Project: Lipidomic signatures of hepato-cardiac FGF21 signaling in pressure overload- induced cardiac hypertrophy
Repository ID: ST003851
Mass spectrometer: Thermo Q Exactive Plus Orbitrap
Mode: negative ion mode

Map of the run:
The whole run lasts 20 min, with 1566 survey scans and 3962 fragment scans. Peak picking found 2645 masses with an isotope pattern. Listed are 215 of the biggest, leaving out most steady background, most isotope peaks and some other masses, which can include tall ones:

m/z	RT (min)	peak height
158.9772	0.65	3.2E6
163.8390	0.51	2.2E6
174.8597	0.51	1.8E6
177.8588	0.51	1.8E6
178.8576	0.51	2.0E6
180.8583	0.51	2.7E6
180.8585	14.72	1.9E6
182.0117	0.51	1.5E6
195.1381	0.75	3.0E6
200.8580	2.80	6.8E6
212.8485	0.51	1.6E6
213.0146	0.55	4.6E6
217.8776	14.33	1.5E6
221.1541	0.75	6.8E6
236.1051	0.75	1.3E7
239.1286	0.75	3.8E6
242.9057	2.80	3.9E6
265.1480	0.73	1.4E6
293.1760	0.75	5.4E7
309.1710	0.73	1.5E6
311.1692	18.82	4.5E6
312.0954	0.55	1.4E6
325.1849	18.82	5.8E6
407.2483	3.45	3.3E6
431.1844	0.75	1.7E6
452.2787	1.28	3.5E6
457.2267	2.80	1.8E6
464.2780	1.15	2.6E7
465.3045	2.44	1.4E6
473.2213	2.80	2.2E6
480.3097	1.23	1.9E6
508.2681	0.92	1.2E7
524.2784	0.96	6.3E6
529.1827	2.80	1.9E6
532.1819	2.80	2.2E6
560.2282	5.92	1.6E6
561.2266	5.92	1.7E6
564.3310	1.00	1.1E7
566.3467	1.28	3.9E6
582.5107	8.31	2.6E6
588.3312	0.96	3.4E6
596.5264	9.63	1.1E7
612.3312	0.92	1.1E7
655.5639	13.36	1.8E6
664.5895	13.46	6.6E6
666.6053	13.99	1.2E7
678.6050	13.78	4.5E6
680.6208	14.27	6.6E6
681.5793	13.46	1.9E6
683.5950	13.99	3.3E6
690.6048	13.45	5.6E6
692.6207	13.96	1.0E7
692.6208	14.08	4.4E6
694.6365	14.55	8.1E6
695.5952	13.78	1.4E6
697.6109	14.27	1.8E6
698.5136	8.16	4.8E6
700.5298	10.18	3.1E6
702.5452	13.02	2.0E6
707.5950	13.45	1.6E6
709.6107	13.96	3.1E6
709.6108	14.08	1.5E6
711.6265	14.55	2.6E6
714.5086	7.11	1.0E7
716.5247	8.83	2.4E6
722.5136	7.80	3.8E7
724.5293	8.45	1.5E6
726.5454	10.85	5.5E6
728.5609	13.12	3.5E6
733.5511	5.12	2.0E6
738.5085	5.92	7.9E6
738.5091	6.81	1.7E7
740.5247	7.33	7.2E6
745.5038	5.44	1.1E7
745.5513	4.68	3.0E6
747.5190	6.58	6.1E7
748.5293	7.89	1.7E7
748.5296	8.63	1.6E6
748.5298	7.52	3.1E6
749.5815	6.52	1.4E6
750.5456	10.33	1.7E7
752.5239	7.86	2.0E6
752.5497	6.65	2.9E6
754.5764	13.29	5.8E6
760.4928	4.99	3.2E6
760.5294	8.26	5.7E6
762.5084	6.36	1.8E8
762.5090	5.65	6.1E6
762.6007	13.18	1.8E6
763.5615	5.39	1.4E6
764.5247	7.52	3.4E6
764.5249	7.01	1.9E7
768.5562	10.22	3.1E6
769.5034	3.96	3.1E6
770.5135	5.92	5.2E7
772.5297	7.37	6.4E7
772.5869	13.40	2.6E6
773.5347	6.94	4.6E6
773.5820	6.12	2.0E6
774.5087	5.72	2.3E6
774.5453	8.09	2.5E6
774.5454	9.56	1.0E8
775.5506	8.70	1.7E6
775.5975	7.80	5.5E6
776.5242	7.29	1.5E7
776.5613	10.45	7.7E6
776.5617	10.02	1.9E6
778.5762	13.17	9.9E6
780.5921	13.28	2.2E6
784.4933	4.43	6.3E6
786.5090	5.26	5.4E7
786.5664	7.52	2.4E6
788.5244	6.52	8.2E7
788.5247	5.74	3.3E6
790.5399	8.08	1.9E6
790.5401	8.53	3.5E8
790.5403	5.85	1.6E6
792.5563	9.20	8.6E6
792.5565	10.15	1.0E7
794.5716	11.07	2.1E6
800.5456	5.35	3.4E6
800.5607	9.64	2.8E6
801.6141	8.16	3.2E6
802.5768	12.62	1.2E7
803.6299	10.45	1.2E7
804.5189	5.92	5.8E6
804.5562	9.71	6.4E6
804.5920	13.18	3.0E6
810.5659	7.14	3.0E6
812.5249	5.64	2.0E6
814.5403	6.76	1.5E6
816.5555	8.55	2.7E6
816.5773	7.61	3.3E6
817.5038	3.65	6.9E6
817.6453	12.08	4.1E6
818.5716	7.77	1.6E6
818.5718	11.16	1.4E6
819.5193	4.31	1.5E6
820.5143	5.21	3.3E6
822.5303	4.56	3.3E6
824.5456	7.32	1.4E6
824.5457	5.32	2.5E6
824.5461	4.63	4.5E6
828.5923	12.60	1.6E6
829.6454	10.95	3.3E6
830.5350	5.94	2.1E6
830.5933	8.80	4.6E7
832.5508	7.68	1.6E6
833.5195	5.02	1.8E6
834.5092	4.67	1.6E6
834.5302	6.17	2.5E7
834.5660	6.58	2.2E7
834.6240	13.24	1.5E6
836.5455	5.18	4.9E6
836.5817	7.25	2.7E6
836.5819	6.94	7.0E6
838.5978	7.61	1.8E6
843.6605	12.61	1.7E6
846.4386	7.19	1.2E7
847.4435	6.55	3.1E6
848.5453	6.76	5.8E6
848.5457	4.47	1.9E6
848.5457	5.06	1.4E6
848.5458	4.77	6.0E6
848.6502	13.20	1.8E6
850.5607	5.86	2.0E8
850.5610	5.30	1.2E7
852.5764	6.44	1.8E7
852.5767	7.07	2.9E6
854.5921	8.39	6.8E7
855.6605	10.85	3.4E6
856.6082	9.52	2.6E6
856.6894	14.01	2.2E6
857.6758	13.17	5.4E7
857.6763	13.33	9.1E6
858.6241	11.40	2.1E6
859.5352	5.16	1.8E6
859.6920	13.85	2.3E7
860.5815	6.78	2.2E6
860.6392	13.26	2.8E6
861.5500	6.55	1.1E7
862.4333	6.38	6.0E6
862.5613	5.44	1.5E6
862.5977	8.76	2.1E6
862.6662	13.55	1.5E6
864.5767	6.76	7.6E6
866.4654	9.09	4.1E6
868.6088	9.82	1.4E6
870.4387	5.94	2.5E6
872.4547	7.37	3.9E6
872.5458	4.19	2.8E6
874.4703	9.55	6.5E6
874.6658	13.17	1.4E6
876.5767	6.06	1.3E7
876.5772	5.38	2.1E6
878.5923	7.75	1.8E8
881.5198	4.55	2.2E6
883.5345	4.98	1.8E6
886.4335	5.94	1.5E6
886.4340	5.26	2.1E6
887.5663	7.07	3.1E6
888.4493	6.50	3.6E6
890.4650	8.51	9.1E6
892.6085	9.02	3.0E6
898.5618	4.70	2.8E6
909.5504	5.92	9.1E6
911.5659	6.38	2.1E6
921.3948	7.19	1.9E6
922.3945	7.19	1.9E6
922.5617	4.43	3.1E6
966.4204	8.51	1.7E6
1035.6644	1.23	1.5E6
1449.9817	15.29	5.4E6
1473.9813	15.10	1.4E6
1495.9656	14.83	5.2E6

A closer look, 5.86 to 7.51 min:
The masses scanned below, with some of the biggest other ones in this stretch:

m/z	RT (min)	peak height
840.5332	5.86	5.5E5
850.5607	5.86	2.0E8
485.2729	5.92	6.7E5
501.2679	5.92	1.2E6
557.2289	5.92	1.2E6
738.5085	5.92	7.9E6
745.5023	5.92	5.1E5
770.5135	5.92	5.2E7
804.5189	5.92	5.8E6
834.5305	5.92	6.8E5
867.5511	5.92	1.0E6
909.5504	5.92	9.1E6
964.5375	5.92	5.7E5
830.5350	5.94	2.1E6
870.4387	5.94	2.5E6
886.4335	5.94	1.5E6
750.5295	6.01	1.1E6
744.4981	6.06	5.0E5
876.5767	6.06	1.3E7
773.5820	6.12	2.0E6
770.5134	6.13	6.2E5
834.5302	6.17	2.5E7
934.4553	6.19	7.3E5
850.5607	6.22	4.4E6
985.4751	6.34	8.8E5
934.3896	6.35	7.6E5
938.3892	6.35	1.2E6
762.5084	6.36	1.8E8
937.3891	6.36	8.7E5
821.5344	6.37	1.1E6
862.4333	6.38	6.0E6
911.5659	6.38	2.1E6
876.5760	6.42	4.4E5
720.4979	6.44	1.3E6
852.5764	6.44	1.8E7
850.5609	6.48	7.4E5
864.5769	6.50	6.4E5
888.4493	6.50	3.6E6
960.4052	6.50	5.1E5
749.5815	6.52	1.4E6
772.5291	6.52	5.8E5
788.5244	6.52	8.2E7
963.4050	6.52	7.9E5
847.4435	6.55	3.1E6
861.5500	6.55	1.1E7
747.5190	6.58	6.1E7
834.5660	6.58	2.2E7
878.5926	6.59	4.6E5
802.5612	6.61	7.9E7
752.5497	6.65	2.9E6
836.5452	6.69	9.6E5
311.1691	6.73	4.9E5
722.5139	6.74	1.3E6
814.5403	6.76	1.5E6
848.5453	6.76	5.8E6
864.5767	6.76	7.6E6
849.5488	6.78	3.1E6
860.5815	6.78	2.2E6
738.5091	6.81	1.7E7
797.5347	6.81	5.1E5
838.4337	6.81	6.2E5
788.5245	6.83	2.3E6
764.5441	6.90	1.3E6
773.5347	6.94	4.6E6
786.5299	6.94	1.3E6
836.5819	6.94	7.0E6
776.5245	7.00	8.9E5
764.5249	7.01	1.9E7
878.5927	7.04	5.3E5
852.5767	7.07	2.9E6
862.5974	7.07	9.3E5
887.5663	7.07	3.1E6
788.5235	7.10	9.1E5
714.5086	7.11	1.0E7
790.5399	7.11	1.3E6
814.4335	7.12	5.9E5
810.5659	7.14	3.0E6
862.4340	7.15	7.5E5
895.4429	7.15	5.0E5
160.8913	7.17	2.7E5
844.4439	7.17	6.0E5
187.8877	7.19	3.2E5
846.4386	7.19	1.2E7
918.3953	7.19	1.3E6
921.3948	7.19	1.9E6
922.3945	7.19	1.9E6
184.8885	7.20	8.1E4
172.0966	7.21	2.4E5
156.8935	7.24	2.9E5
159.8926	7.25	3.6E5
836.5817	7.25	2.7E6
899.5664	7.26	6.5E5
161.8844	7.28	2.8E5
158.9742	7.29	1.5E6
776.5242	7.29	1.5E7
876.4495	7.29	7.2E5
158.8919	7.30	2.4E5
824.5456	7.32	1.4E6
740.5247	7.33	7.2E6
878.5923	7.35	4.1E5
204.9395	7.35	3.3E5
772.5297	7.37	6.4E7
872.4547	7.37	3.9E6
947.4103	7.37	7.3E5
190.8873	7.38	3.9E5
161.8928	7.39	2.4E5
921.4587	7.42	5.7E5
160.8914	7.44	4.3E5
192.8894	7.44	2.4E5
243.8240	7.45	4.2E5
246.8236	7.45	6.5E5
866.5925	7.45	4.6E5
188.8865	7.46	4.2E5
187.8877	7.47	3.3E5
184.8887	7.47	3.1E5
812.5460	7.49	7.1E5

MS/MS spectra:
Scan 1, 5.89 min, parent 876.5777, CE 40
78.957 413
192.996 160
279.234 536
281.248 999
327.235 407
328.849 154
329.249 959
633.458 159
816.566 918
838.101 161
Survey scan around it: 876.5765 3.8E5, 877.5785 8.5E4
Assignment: Ion C49H83NO10P-, likely [M+HCOO]- of C48H82NO8P; structure open. Likely class: Glycerophospholipids.
Peak formulas, by exact mass:
  816.566 C48H81O8P-•
  329.249 C22H33O2-
  281.248 C18H33O2-
  279.234 C18H31O2-

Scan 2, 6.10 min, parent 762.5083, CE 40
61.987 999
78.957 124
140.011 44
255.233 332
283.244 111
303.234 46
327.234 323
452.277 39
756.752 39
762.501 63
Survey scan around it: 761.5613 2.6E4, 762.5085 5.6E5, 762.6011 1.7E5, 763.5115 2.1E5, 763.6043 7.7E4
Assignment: Fragments are those of a phosphatidylethanolamine. Mass fits PE 16:0_22:6, C43H74NO8P, as [M-H]-.
Peak formulas, by exact mass:
  762.501 precursor
  255.233 C16H31O2-
  140.011 C2H7NO4P-

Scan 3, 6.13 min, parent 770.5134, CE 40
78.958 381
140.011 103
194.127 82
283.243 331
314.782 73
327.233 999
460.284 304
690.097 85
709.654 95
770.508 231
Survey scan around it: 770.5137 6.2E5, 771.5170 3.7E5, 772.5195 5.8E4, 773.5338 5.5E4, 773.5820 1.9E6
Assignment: Ion C45H73NO7P-, likely [M-H]- of C45H74NO7P; structure open. Likely class: Glycerophospholipids.
Peak formulas, by exact mass:
  770.508 precursor
  460.284 C30H38NO3-
  327.233 C22H31O2-
  283.243 C21H31-
  140.011 C6H4O4-•

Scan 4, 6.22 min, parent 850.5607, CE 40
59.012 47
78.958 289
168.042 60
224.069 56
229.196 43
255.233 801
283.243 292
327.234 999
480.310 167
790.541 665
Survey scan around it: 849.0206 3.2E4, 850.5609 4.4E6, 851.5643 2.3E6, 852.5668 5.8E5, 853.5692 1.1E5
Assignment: PC 16:0_22:6, C46H80NO8P, [M+HCOO]-; phosphatidylcholine by its class-specific fragments.
Peak formulas, by exact mass:
  480.310 C23H47NO7P-
  327.234 C22H31O2-
  283.243 C21H31-
  255.233 C16H31O2-
  229.196 C17H25-
  224.069 C7H15NO5P-
  168.042 C4H11NO4P-

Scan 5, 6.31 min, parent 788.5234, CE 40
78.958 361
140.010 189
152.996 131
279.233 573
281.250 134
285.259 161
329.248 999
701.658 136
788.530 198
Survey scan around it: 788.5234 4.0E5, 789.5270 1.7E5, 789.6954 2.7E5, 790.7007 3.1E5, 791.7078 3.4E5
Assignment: PE 18:2_22:5, C45H76NO8P, [M-H]-; phosphatidylethanolamine by its class-specific fragments. Chain lengths come from the fragments; sn-positions and double-bond positions are open.
Peak formulas, by exact mass:
  788.530 precursor
  329.248 C22H33O2-
  285.259 C21H33-
  279.233 C18H31O2-
  152.996 C3H6O5P-

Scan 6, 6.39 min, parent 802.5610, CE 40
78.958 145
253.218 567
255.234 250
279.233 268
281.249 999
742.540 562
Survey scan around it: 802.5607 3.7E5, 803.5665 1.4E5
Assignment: PC 34:2, C42H80NO8P, [M+HCOO]-; phosphatidylcholine by its class-specific fragments.
Peak formulas, by exact mass:
  742.540 C41H77NO8P- loss of C2H4O2
  281.249 C18H33O2-
  279.233 C18H31O2-

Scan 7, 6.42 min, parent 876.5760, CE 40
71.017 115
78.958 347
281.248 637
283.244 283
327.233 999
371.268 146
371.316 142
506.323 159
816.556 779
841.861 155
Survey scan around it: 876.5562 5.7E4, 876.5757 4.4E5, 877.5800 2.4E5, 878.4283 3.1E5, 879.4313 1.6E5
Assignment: Level 3: PC 18:1_22:6 | C48H82NO8P | [M+HCOO]-. Chain lengths come from the fragments; sn-positions and double-bond positions are open.
Peak formulas, by exact mass:
  816.556 C47H79NO8P- loss of C2H4O2
  506.323 C29H46O7-•
  371.316 C22H43O4-
  327.233 C22H31O2-
  283.244 C21H31-
  281.248 C18H33O2-

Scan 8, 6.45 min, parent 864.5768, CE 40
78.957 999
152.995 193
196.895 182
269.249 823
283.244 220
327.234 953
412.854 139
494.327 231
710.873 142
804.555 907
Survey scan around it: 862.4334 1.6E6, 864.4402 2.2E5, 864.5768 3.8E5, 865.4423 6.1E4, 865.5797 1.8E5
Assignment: Lipid: PC 17:0_22:6 (C47H82NO8P, [M+HCOO]-). Chain lengths come from the fragments; sn-positions and double-bond positions are open.
Peak formulas, by exact mass:
  804.555 C46H79NO8P- loss of C2H4O2
  494.327 C31H44NO4-
  283.244 C21H31-
  269.249 C17H33O2-
  152.995 C3H6O5P-

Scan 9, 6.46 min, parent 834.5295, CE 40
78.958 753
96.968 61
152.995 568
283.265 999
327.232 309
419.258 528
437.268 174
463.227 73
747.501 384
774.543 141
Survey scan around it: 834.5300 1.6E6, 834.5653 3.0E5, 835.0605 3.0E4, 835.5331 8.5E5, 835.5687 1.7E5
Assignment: Composition C46H77NO10P-; not identified further. Likely class: Glycerophospholipids.
Peak formulas, by exact mass:
  419.258 C28H35O3-
  327.232 C22H31O2-
  283.265 C18H35O2-
  152.995 C3H6O5P-

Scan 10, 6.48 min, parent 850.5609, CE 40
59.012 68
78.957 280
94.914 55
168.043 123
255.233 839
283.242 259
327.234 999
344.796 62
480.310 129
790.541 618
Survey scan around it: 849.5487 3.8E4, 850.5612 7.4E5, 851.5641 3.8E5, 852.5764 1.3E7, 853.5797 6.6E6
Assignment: [M+HCOO]- of PC 16:0_22:6, C46H80NO8P (rule-based lipid annotation).
Peak formulas, by exact mass:
  480.310 C23H47NO7P-
  283.242 C21H31-
  255.233 C16H31O2-
  168.043 C4H11NO4P-

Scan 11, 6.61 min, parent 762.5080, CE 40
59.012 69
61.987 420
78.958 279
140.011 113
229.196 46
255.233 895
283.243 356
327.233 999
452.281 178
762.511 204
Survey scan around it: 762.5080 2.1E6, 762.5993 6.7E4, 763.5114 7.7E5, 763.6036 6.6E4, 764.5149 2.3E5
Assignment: Fragments are those of a phosphatidylethanolamine. Mass fits PE 16:0_22:6, C43H74NO8P, as [M-H]-. Chain lengths come from the fragments; sn-positions and double-bond positions are open.
Peak formulas, by exact mass:
  762.511 precursor
  452.281 C28H38NO4-
  327.233 C22H31O2-
  283.243 C21H31-
  255.233 C16H31O2-
  229.196 C17H25-
  140.011 C2H7NO4P-

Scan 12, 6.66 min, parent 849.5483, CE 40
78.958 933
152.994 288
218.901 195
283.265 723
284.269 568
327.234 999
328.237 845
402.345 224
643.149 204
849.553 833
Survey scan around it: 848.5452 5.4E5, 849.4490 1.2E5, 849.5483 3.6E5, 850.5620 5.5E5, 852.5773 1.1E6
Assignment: Best ion formula, uncertain: C47H79NO10P-. What was isolated is the M+1 isotope of that ion.

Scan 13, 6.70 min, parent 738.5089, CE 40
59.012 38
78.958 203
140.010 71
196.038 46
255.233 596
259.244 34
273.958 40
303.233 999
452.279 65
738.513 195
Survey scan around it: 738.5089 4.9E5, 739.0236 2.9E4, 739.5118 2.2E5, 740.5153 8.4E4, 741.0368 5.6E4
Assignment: [M-H]- of PE 16:0_20:4, C41H74NO8P (rule-based lipid annotation).
Peak formulas, by exact mass:
  738.513 precursor
  303.233 C20H31O2-
  255.233 C16H31O2-
  196.038 C5H11NO5P-

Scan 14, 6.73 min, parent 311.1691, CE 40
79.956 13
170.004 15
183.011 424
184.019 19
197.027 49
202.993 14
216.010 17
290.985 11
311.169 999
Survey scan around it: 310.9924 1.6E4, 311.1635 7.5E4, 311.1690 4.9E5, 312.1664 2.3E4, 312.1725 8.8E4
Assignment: Ion C17H27O3S-, likely [M-H]- of C17H28O3S; structure open. Likely class: Benzene and substituted derivatives.
Peak formulas, by exact mass:
  311.169 precursor
  197.027 C9H9O3S-
  183.011 C8H7O3S-
Chance of each structure for C17H28O3S [M-H]-:
  4-undecan-3-ylbenzenesulfonic acid, CCCCCCCCC(CC)c1ccc(S(=O)(=O)O)cc1: 0.13
  4-undecan-6-ylbenzenesulfonic acid, CCCCCC(CCCCC)c1ccc(S(=O)(=O)O)cc1: 0.11
  C11-LAS, CCCCCCC(CCCC)c1ccc(S(=O)(=O)O)cc1: 0.07
  4-undecan-2-ylbenzenesulfonic acid, CCCCCCCCCC(C)c1ccc(S(=O)(=O)O)cc1: 0.07
  none of these: 0.62

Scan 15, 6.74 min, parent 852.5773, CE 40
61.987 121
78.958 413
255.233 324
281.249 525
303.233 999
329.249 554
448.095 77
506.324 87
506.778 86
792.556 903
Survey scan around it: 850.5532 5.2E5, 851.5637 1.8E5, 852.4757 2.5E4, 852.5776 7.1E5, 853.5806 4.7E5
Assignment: Lipid: PC 38:5 (C46H82NO8P, [M+HCOO]-).
Peak formulas, by exact mass:
  792.556 C45H79NO8P- loss of C2H4O2
  506.324 C25H49NO7P-
  329.249 C22H33O2-
  303.233 C20H31O2-
  281.249 C18H33O2-
  255.233 C16H31O2-

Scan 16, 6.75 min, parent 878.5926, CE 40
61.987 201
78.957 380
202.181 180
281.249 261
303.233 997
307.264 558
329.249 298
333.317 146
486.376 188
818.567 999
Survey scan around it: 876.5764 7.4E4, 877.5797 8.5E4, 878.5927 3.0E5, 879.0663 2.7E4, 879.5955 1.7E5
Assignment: [M+HCOO]- of PC 40:6, C48H84NO8P (rule-based lipid annotation).
Peak formulas, by exact mass:
  818.567 C47H81NO8P- loss of C2H4O2
  333.317 C23H41O-
  307.264 C20H35O2-
  303.233 C20H31O2-
  281.249 C18H33O2-
  202.181 C11H24NO2-

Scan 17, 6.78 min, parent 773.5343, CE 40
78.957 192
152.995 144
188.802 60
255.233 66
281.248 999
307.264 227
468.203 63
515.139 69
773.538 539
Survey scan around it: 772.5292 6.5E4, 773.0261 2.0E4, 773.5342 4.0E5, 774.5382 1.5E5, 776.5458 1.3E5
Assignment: Level 3: PG 18:1_18:1 | C42H79O10P | [M-H]-.
Peak formulas, by exact mass:
  773.538 precursor
  307.264 C20H35O2-
  281.248 C18H33O2-
  255.233 C16H31O2-
  152.995 C3H6O5P-

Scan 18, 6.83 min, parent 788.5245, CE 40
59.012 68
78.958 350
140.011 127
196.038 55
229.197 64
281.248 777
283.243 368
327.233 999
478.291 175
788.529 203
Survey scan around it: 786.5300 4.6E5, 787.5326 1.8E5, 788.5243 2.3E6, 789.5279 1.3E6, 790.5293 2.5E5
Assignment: [M-H]- of PE 18:1_22:6, C45H76NO8P (rule-based lipid annotation).
Peak formulas, by exact mass:
  788.529 precursor
  327.233 C22H31O2-
  283.243 C21H31-
  281.248 C18H33O2-
  196.038 C5H11NO5P-
  140.011 C2H7NO4P-

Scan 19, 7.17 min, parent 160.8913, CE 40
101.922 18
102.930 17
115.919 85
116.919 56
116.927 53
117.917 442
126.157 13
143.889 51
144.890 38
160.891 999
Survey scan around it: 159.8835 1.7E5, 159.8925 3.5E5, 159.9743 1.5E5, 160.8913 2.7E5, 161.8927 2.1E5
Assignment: Likely inorganic or metal-containing ion.

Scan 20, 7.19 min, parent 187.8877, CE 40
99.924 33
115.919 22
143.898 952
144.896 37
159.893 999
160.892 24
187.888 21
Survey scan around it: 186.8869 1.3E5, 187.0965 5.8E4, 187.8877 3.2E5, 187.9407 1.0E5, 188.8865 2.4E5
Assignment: Likely inorganic or metal-containing ion.

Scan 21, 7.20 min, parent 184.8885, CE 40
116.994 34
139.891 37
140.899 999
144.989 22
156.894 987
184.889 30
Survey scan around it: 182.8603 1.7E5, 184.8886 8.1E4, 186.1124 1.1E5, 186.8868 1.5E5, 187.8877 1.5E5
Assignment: Likely inorganic or metal-containing ion.

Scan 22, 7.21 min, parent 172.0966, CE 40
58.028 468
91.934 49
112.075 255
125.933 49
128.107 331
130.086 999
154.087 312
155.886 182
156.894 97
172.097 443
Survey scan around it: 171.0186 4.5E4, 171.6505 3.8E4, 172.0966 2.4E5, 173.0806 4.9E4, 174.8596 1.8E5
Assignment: Composition C8H14NO3-; not identified further.

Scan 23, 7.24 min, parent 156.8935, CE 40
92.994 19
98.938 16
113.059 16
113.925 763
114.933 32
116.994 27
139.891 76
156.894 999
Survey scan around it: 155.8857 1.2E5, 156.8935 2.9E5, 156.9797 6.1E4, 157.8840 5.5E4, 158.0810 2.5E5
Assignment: Likely inorganic or metal-containing ion.

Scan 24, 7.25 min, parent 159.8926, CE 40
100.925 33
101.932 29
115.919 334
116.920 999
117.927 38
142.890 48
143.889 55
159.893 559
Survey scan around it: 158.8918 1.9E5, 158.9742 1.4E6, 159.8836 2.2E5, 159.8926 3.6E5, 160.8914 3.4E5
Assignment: Likely inorganic or metal-containing ion. The spectrum may be mixed.

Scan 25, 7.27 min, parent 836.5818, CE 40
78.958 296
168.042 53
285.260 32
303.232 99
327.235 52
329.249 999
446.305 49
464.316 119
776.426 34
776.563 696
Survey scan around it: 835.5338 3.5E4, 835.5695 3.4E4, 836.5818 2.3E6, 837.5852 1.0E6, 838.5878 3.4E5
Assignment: Ion C47H83NO9P-, likely [M+HCOO]- of C46H82NO7P; structure open.

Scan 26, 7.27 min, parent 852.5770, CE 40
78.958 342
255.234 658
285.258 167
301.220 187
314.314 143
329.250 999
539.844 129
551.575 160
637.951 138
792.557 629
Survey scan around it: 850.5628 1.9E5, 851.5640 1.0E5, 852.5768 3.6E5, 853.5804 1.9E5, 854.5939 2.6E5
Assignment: Composition C47H83NO10P-; not identified further. This scan alone may not settle the call.

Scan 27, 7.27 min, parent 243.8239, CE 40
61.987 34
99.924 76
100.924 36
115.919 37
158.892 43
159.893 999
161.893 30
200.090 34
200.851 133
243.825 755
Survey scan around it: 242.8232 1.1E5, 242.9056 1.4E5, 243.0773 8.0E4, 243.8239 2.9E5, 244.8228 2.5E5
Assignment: Likely inorganic or metal-containing ion.

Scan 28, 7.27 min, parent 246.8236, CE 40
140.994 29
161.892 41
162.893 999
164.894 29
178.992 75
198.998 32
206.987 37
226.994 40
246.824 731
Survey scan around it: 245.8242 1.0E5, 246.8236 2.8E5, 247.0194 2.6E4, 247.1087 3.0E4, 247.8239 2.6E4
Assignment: Likely inorganic or metal-containing ion.

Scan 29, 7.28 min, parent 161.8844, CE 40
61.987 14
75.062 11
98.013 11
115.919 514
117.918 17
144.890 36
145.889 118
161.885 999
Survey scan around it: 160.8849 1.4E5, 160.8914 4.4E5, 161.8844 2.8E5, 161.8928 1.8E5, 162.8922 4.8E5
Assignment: Likely inorganic or metal-containing ion.

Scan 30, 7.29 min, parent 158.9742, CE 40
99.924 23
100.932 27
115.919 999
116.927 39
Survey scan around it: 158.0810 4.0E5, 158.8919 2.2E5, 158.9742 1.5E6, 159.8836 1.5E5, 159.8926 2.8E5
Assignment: Likely inorganic or metal-containing ion.

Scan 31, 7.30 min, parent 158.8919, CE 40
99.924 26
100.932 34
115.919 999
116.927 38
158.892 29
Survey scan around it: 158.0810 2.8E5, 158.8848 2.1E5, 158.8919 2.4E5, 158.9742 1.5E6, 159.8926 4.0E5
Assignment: Likely inorganic or metal-containing ion. The spectrum may be mixed.

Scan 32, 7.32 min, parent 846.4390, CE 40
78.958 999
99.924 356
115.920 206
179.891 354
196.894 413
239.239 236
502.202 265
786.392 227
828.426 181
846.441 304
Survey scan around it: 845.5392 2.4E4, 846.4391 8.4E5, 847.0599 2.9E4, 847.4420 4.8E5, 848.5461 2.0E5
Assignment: Losses from the precursor: H2O to 828.426.

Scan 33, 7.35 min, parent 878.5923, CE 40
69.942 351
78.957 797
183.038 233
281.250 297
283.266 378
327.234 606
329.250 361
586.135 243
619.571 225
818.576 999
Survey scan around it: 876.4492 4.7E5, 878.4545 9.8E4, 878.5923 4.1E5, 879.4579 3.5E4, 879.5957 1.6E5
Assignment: Best ion formula, uncertain: C49H85NO10P-.

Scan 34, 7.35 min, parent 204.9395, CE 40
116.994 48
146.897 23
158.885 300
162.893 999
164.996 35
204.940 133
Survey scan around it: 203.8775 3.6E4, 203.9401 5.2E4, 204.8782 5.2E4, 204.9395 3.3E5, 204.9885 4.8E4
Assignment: Likely inorganic or metal-containing ion.

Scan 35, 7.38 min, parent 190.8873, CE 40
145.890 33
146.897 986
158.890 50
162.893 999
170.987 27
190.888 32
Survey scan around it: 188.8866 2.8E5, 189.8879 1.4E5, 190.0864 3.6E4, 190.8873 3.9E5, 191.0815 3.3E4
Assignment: Likely inorganic or metal-containing ion.

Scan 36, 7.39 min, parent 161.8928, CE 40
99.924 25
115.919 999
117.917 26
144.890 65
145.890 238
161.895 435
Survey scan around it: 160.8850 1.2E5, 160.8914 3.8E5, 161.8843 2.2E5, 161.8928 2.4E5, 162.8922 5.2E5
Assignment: Likely inorganic or metal-containing ion. The spectrum may be mixed.

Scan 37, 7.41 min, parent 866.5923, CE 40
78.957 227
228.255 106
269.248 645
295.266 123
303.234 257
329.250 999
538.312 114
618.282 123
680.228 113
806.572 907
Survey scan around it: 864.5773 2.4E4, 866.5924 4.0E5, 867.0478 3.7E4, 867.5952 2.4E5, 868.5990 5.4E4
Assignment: phosphatidylcholine; PC 19:1_20:4; C47H84NO8P; [M+HCOO]-. Chain lengths come from the fragments; sn-positions and double-bond positions are open.
Peak formulas, by exact mass:
  806.572 C46H81NO8P- loss of C2H4O2
  303.234 C20H31O2-
  269.248 C17H33O2-

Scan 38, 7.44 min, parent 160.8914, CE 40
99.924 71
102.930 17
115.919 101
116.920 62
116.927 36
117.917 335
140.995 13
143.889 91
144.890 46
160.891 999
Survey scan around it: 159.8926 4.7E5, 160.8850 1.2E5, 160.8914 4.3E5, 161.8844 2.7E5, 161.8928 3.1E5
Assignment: Likely inorganic or metal-containing ion.

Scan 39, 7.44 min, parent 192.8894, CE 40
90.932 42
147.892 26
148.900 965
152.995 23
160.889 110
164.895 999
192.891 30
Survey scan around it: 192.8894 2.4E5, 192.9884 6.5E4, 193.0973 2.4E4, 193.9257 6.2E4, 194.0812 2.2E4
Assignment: Likely inorganic or metal-containing ion.

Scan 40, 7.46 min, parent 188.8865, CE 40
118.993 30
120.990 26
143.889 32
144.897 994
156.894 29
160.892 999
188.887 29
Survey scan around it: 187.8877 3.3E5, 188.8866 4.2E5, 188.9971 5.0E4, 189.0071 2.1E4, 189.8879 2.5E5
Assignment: Likely inorganic or metal-containing ion.

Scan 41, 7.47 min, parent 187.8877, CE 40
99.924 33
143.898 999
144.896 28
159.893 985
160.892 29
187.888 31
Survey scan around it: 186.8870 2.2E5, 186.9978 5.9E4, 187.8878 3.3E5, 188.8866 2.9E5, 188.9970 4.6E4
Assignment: Likely inorganic or metal-containing ion.

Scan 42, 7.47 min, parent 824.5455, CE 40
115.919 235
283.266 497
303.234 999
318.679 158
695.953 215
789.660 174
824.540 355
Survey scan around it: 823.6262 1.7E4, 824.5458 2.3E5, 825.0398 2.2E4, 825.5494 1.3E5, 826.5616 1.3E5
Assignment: Best ion formula, uncertain: C45H79NO10P-.

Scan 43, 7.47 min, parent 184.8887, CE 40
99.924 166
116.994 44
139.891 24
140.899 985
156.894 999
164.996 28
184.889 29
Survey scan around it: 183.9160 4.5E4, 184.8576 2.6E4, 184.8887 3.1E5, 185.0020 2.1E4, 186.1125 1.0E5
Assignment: Likely inorganic or metal-containing ion.

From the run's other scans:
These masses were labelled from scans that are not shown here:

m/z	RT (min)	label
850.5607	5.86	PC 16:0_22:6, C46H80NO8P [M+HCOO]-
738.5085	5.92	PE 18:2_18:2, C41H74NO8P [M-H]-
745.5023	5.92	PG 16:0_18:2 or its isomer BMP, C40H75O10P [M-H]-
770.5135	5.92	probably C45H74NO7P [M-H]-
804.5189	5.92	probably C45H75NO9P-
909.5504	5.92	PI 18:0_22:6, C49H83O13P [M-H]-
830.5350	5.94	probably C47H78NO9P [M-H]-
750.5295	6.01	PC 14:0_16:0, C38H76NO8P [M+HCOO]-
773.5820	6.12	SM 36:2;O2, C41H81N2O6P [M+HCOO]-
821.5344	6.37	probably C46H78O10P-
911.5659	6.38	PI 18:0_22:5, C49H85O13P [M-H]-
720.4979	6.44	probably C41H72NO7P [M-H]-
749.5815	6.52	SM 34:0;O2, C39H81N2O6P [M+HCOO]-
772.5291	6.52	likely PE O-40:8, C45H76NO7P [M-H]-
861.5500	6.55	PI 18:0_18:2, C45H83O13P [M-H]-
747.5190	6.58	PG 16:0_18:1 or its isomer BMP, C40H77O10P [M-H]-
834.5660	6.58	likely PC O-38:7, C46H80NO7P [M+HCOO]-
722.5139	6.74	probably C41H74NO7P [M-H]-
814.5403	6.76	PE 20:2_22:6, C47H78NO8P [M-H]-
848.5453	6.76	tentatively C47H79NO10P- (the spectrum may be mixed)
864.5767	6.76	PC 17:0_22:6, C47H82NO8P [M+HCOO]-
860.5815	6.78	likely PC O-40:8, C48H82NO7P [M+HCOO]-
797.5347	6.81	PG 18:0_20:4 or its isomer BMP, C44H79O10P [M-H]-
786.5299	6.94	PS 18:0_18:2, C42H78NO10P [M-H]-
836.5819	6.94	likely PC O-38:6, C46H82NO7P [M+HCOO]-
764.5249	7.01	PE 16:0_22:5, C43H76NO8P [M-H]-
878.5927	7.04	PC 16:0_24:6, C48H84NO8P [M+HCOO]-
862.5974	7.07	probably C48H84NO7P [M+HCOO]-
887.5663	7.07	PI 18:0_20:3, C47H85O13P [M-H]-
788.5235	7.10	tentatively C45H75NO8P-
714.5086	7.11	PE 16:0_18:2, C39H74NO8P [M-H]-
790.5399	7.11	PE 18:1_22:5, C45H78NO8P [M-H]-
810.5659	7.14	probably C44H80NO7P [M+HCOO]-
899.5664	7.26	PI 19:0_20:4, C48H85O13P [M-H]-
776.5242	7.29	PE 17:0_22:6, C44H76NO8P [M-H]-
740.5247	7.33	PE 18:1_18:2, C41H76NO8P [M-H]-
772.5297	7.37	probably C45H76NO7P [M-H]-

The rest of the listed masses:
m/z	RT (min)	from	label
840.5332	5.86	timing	probably [M+Cl]- of the molecule that gives 850.5607 (PC 16:0_22:6)
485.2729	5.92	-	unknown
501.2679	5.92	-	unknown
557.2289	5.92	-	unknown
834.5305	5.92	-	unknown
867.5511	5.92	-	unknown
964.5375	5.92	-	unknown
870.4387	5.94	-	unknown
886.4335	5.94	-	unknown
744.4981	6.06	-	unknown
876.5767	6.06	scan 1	probably C48H82NO8P [M+HCOO]-
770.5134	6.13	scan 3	probably C45H74NO7P [M-H]-
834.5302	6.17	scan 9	C46H77NO10P-
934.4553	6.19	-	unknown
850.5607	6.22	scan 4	PC 16:0_22:6, C46H80NO8P [M+HCOO]-
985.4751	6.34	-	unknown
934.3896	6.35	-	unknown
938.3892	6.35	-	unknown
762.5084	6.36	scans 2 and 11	PE 16:0_22:6, C43H74NO8P [M-H]-
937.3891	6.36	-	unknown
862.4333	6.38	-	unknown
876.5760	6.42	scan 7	PC 18:1_22:6, C48H82NO8P [M+HCOO]-
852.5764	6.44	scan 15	PC 38:5, C46H82NO8P [M+HCOO]-
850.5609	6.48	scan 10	PC 16:0_22:6, C46H80NO8P [M+HCOO]-
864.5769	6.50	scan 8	PC 17:0_22:6, C47H82NO8P [M+HCOO]-
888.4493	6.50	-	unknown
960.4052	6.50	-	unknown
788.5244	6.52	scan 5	PE 18:2_22:5, C45H76NO8P [M-H]-
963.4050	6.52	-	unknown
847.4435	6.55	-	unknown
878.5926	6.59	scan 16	PC 40:6, C48H84NO8P [M+HCOO]-
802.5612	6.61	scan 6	PC 34:2, C42H80NO8P [M+HCOO]-
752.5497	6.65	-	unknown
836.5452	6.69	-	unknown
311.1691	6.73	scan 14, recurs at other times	probably C17H28O3S [M-H]- (perhaps background, or a peak's tail)
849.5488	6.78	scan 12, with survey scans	probably an isotope peak of 848.5453
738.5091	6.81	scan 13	PE 16:0_20:4, C41H74NO8P [M-H]-
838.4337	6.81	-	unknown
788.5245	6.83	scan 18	PE 18:1_22:6, C45H76NO8P [M-H]-
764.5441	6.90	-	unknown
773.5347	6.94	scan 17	PG 18:1_18:1 or its isomer BMP, C42H79O10P [M-H]-
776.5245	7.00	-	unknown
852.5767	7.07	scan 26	probably C47H83NO10P-
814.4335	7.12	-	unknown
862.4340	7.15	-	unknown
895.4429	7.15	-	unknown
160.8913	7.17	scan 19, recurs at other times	probably an inorganic or metal-containing ion (perhaps background, or a peak's tail)
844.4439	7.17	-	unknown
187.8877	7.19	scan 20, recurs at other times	probably an inorganic or metal-containing ion (perhaps background, or a peak's tail)
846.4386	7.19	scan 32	unknown
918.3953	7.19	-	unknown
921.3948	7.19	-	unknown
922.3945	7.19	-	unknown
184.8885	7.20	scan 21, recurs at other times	probably an inorganic or metal-containing ion (perhaps background, or a peak's tail)
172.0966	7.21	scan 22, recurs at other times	probably C8H14NO3- (perhaps background, or a peak's tail)
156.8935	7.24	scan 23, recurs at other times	probably an inorganic or metal-containing ion (perhaps background, or a peak's tail)
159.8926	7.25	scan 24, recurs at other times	probably an inorganic or metal-containing ion (perhaps background, or a peak's tail)
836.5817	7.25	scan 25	probably C46H82NO7P [M+HCOO]-
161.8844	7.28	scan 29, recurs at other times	probably an inorganic or metal-containing ion (perhaps background, or a peak's tail)
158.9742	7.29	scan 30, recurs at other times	probably an inorganic or metal-containing ion (perhaps background, or a peak's tail)
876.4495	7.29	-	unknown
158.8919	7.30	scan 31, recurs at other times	probably an inorganic or metal-containing ion (perhaps background, or a peak's tail)
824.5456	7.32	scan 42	tentatively C45H79NO10P-
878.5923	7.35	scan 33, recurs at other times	tentatively C49H85NO10P- (perhaps background, or a peak's tail)
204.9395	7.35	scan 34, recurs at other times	probably an inorganic or metal-containing ion (perhaps background, or a peak's tail)
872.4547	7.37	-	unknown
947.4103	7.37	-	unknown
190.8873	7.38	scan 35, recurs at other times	probably an inorganic or metal-containing ion (perhaps background, or a peak's tail)
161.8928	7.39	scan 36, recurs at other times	probably an inorganic or metal-containing ion (perhaps background, or a peak's tail)
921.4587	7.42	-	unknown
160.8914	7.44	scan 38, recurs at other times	probably an inorganic or metal-containing ion (perhaps background, or a peak's tail)
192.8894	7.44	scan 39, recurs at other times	probably an inorganic or metal-containing ion (perhaps background, or a peak's tail)
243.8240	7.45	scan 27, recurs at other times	probably an inorganic or metal-containing ion (perhaps background, or a peak's tail)
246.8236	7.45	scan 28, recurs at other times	probably an inorganic or metal-containing ion (perhaps background, or a peak's tail)
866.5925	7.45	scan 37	PC 19:1_20:4, C47H84NO8P [M+HCOO]-
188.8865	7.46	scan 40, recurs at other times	probably an inorganic or metal-containing ion (perhaps background, or a peak's tail)
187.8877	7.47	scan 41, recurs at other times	probably an inorganic or metal-containing ion (perhaps background, or a peak's tail)
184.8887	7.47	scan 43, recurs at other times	probably an inorganic or metal-containing ion (perhaps background, or a peak's tail)
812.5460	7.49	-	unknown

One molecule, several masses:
- At 5.86 min, 2 masses probably come from one molecule, PC 16:0_22:6 (C46H80NO8P): 850.5607 [M+HCOO]- and 840.5332 [M+Cl]-.